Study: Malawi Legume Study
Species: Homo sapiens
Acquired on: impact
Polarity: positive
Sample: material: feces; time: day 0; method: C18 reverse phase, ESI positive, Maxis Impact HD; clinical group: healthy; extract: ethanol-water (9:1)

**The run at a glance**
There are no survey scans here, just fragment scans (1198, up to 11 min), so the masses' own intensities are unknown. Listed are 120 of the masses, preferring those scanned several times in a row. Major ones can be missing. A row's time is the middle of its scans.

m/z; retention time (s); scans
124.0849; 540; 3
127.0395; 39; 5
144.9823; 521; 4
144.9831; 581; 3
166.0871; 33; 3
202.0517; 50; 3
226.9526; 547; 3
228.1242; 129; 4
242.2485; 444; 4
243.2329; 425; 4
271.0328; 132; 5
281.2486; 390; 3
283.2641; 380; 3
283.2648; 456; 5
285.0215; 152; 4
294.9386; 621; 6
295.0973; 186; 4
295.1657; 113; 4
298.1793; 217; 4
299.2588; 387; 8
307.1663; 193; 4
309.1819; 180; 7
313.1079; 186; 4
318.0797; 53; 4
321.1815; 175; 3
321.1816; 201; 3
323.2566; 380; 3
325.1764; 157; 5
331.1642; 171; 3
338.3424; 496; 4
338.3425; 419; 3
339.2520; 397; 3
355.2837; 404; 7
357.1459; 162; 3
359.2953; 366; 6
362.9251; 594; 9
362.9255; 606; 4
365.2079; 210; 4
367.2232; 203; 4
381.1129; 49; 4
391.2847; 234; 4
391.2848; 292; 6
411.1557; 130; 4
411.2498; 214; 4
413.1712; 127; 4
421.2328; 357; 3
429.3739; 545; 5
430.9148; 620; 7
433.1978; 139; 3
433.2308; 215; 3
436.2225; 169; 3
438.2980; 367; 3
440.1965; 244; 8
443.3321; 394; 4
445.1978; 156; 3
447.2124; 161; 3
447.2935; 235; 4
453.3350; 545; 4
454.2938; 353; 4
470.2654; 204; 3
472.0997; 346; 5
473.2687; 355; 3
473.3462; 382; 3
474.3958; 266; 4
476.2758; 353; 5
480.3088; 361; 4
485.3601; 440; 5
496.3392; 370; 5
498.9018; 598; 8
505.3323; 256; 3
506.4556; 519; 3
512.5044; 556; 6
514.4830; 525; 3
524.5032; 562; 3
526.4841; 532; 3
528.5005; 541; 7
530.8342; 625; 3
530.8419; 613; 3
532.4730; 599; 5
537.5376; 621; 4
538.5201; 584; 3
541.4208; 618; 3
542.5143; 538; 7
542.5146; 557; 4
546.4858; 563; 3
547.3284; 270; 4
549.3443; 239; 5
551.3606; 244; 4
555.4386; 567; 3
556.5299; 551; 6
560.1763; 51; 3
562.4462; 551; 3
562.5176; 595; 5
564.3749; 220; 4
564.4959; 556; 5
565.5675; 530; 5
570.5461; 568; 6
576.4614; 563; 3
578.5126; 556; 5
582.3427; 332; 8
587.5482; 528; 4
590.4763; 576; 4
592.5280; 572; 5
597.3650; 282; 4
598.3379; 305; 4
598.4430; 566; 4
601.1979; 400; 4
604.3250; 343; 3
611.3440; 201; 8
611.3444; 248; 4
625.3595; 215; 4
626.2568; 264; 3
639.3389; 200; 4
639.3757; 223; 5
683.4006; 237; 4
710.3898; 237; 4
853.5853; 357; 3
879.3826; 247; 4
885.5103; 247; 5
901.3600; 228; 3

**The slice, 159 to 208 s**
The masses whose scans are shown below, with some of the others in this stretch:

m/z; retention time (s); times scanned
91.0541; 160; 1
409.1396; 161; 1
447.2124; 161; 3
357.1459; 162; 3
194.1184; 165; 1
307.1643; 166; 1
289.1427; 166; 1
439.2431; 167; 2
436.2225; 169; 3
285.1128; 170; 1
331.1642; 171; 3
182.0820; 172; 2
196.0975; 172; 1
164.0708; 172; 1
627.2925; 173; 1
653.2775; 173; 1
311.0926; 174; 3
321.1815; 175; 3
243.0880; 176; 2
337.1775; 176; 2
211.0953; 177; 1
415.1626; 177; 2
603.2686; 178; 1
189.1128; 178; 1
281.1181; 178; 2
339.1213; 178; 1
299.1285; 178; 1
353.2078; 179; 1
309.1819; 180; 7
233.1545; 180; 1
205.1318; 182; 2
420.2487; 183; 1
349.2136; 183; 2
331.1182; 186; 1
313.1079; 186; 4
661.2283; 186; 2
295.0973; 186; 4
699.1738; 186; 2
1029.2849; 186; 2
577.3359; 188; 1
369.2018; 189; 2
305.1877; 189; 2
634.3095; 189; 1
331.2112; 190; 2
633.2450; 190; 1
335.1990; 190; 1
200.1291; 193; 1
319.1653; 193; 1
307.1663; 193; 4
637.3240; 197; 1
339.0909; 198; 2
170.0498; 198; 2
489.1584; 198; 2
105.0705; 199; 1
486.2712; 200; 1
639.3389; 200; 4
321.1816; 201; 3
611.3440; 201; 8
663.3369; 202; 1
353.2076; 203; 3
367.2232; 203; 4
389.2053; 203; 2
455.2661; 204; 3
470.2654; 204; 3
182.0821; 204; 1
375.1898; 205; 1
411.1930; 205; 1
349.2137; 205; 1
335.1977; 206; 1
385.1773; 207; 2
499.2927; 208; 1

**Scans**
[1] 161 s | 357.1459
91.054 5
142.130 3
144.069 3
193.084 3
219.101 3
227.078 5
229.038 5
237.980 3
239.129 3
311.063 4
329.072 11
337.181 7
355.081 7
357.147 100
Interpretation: Ion formula probably C19H21N2O5+. This scan alone may not settle the call.

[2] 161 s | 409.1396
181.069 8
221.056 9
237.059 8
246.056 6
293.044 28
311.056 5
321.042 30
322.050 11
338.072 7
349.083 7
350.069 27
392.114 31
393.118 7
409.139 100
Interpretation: Neutral losses: NH3 to 392.114. Tentative formulas, best first: C17H26N2NaO6S+ 0.13. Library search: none.

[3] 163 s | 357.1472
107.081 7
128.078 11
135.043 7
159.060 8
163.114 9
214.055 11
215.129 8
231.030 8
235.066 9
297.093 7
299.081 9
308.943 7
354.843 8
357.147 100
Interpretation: Ion formula probably C19H21N2O5+. This scan alone may not settle the call.

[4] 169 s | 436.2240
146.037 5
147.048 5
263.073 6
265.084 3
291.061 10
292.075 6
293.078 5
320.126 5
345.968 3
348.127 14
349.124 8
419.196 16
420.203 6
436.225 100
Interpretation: Neutral losses: NH3 to 419.196. Fragment formulas: 419.196 C25H27N2O4+, 320.126 C20H18NO3+. Ion formula probably C25H30N3O4+.

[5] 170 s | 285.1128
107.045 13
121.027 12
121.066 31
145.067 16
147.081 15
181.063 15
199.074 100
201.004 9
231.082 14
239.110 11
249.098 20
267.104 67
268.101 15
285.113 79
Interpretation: Neutral losses: 3 H2O to 231.082. Assigned product ions: 267.104 C17H15O3+, 199.074 C13H11O2+, 147.081 C10H11O+. Likely formula C17H16O4 ([M+H]+, ion C17H17O4+).

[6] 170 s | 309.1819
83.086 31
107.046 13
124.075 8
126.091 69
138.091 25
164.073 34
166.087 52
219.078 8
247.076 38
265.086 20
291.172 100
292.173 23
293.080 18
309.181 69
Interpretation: Neutral losses: H2O to 291.172. Composition C16H25N2O4+; not identified further. This scan alone may not settle the call.

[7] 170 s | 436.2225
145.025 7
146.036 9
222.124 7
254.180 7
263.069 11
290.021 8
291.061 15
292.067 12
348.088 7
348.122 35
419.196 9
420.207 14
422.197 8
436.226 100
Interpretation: Neutral losses: NH3 to 419.196. Fragment formulas: 419.196 C25H27N2O4+, 348.122 C21H18NO4+, 222.124 C11H16N3O2+, 145.025 C4H5N2O4+. Ion formula probably C25H30N3O4+.

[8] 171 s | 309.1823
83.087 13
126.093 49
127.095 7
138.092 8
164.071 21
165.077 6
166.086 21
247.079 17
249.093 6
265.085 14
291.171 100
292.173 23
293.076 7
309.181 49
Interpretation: Neutral losses: H2O to 291.171. Ion formula probably C16H25N2O4+. This scan alone may not settle the call.

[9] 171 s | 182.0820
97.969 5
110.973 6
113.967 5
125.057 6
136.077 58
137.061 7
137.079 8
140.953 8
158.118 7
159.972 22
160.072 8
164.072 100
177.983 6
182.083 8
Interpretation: Neutral losses: H2O to 164.072, CH2O2 to 136.077. Ion formula probably C9H12NO3+. This scan alone may not settle the call.

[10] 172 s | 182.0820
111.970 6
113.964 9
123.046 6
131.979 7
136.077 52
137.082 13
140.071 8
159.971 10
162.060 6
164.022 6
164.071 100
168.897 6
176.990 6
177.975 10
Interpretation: Neutral losses: H2O to 164.071, CH2O2 to 136.077. Likely formula C9H11NO3 ([M+H]+, ion C9H12NO3+). This scan alone may not settle the call.

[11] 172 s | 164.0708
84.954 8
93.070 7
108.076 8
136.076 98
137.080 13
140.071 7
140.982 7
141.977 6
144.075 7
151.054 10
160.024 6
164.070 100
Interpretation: Appears at about the same time as scan 10, and the two masses fit one molecule, C9H11NO3, as [M+H]+ there and [M+H-H2O]+ here. The ion is then C9H10NO2+.

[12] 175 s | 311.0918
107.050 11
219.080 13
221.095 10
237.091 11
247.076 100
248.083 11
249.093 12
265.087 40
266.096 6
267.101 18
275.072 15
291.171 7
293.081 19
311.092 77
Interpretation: Likely formula C18H14O5 ([M+H]+, ion C18H15O5+).

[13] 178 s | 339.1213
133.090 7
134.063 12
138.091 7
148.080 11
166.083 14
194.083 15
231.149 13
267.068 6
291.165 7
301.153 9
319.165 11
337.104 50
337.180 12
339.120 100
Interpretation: Composition C18H20NaO5+; not identified further. Another ion of the same compound would help confirm this.

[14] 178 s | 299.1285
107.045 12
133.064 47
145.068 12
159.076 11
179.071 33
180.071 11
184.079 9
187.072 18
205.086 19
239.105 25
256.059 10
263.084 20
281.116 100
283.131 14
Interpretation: Fragments: 281.116 C18H17O3+, 179.071 C10H11O3+, 133.064 C9H9O+. Composition C18H19O4+; not identified further.
Possible structures for C18H18O4 [M+H]+ (probability):
  Enterolactone, O=C1OCC(Cc2cccc(O)c2)C1Cc1cccc(O)c1 (26%)
  5',5''-Didemethoxypinoresinol, Oc1ccc(C2OCC3C(c4ccc(O)cc4)OCC23)cc1 (5%)
  not listed (69%)

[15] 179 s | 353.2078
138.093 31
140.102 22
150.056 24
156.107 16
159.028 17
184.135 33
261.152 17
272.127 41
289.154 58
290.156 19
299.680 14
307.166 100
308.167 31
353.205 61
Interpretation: Neutral losses: C2H6O to 307.166. Tentative formulas, best first: C18H29N2O5+ 0.09. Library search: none.

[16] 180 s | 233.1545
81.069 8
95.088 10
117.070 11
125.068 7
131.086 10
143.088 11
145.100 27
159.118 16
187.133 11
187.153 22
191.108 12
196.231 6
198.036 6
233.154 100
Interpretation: Neutral losses: C3H6 to 191.108. Composition C15H21O2+; not identified further.

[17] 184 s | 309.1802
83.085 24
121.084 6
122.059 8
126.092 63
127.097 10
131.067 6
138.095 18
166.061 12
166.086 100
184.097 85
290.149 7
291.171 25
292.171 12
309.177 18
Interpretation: Neutral losses: H2O to 291.171. Fragments: 184.097 C9H14NO3+, 166.086 C9H12NO2+. Ion formula probably C16H25N2O4+.

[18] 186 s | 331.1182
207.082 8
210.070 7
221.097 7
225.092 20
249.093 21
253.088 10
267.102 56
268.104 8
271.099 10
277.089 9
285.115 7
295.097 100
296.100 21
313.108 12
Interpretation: Neutral losses: H2O to 313.108, 2 H2O to 295.097, CH2O2 + H2O to 267.102. Fragments: 295.097 C18H15O4+, 267.102 C17H15O3+. Likely formula C18H18O6 ([M+H]+, ion C18H19O6+).
Possible structures for C18H18O6 [M+H]+ (probability):
  O=C(O)CCc1ccc(O)c(-c2cc(CCC(=O)O)ccc2O)c1 (26%)
  O=C(O)CCc1ccc(Oc2cc(CCC(=O)O)ccc2O)cc1 (8%)
  not listed (66%)

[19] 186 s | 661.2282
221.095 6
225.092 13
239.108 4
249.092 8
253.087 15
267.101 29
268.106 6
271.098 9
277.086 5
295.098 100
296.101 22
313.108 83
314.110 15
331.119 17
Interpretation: Appears at about the same time as scan 18, and the two masses fit one molecule, C18H18O6, as [M+H]+ there and [2M+H]+ here. That would make the ion C36H37O12+.

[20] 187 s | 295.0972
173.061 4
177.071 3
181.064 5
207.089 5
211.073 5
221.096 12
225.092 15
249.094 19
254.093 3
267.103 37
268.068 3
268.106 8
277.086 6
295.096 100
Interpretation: Elutes with scan 18, and together they fit one molecule, C18H18O6, as [M+H]+ there and [M+H-2H2O]+ here. The ion is then C18H15O4+.

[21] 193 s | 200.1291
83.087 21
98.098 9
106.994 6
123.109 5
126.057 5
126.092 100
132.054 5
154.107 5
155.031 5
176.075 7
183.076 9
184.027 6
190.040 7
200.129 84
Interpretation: Likely formula C10H17NO3 ([M+H]+, ion C10H18NO3+).
Possible structures for C10H17NO3 [M+H]+ (probability):
  ethyl 2-(2-oxopyrrolidin-1-yl)butanoate, CCOC(=O)C(CC)N1CCCC1=O (31%)
  not listed (69%)

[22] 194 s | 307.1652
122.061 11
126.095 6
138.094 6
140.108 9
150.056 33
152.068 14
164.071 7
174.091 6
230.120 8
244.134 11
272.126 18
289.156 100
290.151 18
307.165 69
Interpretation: Assigned ions: 289.156 C16H21N2O3+, 150.056 C8H8NO2+. Composition C16H23N2O4+; not identified further.

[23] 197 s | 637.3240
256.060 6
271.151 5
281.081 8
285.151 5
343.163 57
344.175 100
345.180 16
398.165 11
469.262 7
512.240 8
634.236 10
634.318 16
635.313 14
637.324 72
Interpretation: Ion formula probably C34H45N4O8+. Another ion of the same compound would help confirm this.

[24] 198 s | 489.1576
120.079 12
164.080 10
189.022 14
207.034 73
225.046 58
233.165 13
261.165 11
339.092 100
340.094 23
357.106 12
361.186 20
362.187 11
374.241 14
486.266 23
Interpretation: Likely siloxane background ion. This scan alone may not settle the call.

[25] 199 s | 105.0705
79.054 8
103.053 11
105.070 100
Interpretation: Composition C8H9+; not identified further.

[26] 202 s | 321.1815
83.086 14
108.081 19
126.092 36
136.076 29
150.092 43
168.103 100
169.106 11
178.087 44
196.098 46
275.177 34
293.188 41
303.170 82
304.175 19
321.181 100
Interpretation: Assigned ions: 303.170 C17H23N2O3+, 293.188 C16H25N2O3+, 196.098 C10H14NO3+, 178.087 C10H12NO2+, 168.103 C9H14NO2+, 150.092 C9H12NO+. Composition C17H25N2O4+; not identified further.

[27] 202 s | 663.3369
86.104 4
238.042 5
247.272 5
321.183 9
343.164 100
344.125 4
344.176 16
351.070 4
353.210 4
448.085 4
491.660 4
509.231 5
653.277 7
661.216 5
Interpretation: Likely formula C17H24N2O4 ([2M+Na]+, ion C34H48N4NaO8+). Another ion of the same compound would help confirm this.

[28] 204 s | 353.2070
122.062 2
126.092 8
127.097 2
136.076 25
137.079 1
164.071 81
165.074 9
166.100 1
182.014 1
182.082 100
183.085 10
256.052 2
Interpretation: Ion formula probably C18H29N2O5+.

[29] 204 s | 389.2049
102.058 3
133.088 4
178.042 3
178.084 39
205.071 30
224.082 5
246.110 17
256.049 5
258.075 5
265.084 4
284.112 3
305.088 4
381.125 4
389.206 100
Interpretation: Ion formula probably C19H30N2NaO5+. Another ion of the same compound would help confirm this.

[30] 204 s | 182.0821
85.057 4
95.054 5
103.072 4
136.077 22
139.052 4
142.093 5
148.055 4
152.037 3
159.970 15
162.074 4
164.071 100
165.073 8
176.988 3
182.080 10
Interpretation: Neutral losses: H2O to 164.071, CH2O2 to 136.077. Likely formula C9H11NO3 ([M+H]+, ion C9H12NO3+). This scan alone may not settle the call.

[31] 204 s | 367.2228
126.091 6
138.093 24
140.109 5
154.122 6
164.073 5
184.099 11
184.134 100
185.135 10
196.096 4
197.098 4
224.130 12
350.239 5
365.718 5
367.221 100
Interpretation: Ion formula probably C19H31N2O5+. This scan alone may not settle the call.

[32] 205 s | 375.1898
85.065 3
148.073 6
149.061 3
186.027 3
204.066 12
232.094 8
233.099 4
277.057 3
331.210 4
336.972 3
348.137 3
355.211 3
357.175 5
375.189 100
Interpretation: Ion formula probably C18H28N2NaO5+. Another ion of the same compound would help confirm this.

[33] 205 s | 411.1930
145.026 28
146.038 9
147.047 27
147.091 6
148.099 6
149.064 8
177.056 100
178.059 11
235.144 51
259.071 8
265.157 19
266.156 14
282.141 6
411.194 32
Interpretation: Likely formula C23H26N2O5 ([M+H]+, ion C23H27N2O5+).
Possible structures for C23H26N2O5 [M+H]+ (probability):
  COc1cc(C=CC(=O)NCCCCNC(=O)C=Cc2ccc(O)cc2)ccc1O (38%)
  COc1ccc(C=CC(=O)NCCCCNC(=O)C=Cc2cccc(O)c2)cc1O (8%)
  Coumaroyl feruloylputrescine, COc1cc(C=CC(=O)N(CCCCN)C(=O)C=Cc2ccc(O)cc2)ccc1O (5%)
  not listed (49%)

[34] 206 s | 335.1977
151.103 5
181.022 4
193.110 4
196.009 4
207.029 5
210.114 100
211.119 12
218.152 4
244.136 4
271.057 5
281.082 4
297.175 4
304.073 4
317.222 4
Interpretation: Ion formula probably C18H27N2O4+. Another ion of the same compound would help confirm this.

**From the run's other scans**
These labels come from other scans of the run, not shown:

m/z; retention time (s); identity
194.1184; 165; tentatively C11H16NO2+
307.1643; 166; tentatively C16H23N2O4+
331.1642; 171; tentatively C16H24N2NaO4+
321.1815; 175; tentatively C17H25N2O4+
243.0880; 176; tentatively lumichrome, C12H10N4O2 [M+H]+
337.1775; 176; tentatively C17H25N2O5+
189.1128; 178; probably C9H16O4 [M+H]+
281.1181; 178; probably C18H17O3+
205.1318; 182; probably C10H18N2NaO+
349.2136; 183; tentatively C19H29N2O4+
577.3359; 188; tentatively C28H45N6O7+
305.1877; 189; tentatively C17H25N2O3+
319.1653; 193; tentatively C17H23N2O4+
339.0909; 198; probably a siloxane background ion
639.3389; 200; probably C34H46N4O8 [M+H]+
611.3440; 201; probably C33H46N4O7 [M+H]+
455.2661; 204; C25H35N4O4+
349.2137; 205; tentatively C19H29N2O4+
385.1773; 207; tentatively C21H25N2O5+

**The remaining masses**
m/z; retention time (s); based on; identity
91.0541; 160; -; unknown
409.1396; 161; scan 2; unknown
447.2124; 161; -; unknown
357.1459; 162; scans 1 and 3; tentatively C19H21N2O5+
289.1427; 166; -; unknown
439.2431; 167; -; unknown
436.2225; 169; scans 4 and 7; tentatively C25H30N3O4+
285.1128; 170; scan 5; probably C17H16O4 [M+H]+
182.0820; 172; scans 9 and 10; probably C9H11NO3 [M+H]+
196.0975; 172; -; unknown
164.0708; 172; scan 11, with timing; probably [M+H-H2O]+ of the molecule that gives 182.0820 (C9H11NO3)
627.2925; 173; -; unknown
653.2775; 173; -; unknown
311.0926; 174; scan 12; probably C18H14O5 [M+H]+
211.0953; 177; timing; probably [M+Na]+ of the molecule that gives 189.1128 (C9H16O4)
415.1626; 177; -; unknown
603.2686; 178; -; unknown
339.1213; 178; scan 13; probably C18H20NaO5+
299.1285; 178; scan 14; C18H19O4+
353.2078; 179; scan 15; unknown
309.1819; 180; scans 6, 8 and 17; probably C16H25N2O4+
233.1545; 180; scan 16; probably C15H21O2+
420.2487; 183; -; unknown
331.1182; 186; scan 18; probably C18H18O6 [M+H]+
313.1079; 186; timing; probably [M+H-H2O]+ of the molecule that gives 331.1182 (C18H18O6)
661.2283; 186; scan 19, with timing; probably [2M+H]+ of the molecule that gives 331.1182 (C18H18O6)
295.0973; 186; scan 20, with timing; probably [M+H-2H2O]+ of the molecule that gives 331.1182 (C18H18O6)
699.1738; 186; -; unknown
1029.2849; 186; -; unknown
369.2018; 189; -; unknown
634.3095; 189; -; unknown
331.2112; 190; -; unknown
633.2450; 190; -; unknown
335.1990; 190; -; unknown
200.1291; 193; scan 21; probably C10H17NO3 [M+H]+
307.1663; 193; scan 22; C16H23N2O4+
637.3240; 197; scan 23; tentatively C34H45N4O8+
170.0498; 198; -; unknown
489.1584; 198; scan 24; probably a siloxane background ion
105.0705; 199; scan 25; probably C8H9+
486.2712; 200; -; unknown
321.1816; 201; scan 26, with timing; probably [M+H]+ of the molecule that gives 663.3369 (C17H24N2O4)
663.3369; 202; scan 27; probably C17H24N2O4 [2M+Na]+
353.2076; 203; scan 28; tentatively C18H29N2O5+
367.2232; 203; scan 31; tentatively C19H31N2O5+
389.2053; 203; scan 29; tentatively C19H30N2NaO5+
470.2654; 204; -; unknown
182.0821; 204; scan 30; probably C9H11NO3 [M+H]+
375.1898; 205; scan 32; tentatively C18H28N2NaO5+
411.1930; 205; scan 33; probably C23H26N2O5 [M+H]+
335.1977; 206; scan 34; tentatively C18H27N2O4+
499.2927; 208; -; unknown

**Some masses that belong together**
- At 172 s, 2 masses probably come from one molecule, C9H11NO3: 182.0820 [M+H]+ and 164.0708 [M+H-H2O]+.
- At 178 s, 2 masses probably come from one molecule, C9H16O4: 189.1128 [M+H]+ and 211.0953 [M+Na]+.
- At 186 s, 4 masses probably come from one molecule, C18H18O6: 331.1182 [M+H]+, 313.1079 [M+H-H2O]+, 295.0973 [M+H-2H2O]+ and 661.2283 [2M+H]+.
- At 202 s, 2 masses probably come from one molecule, C17H24N2O4: 663.3369 [2M+Na]+ and 321.1816 [M+H]+.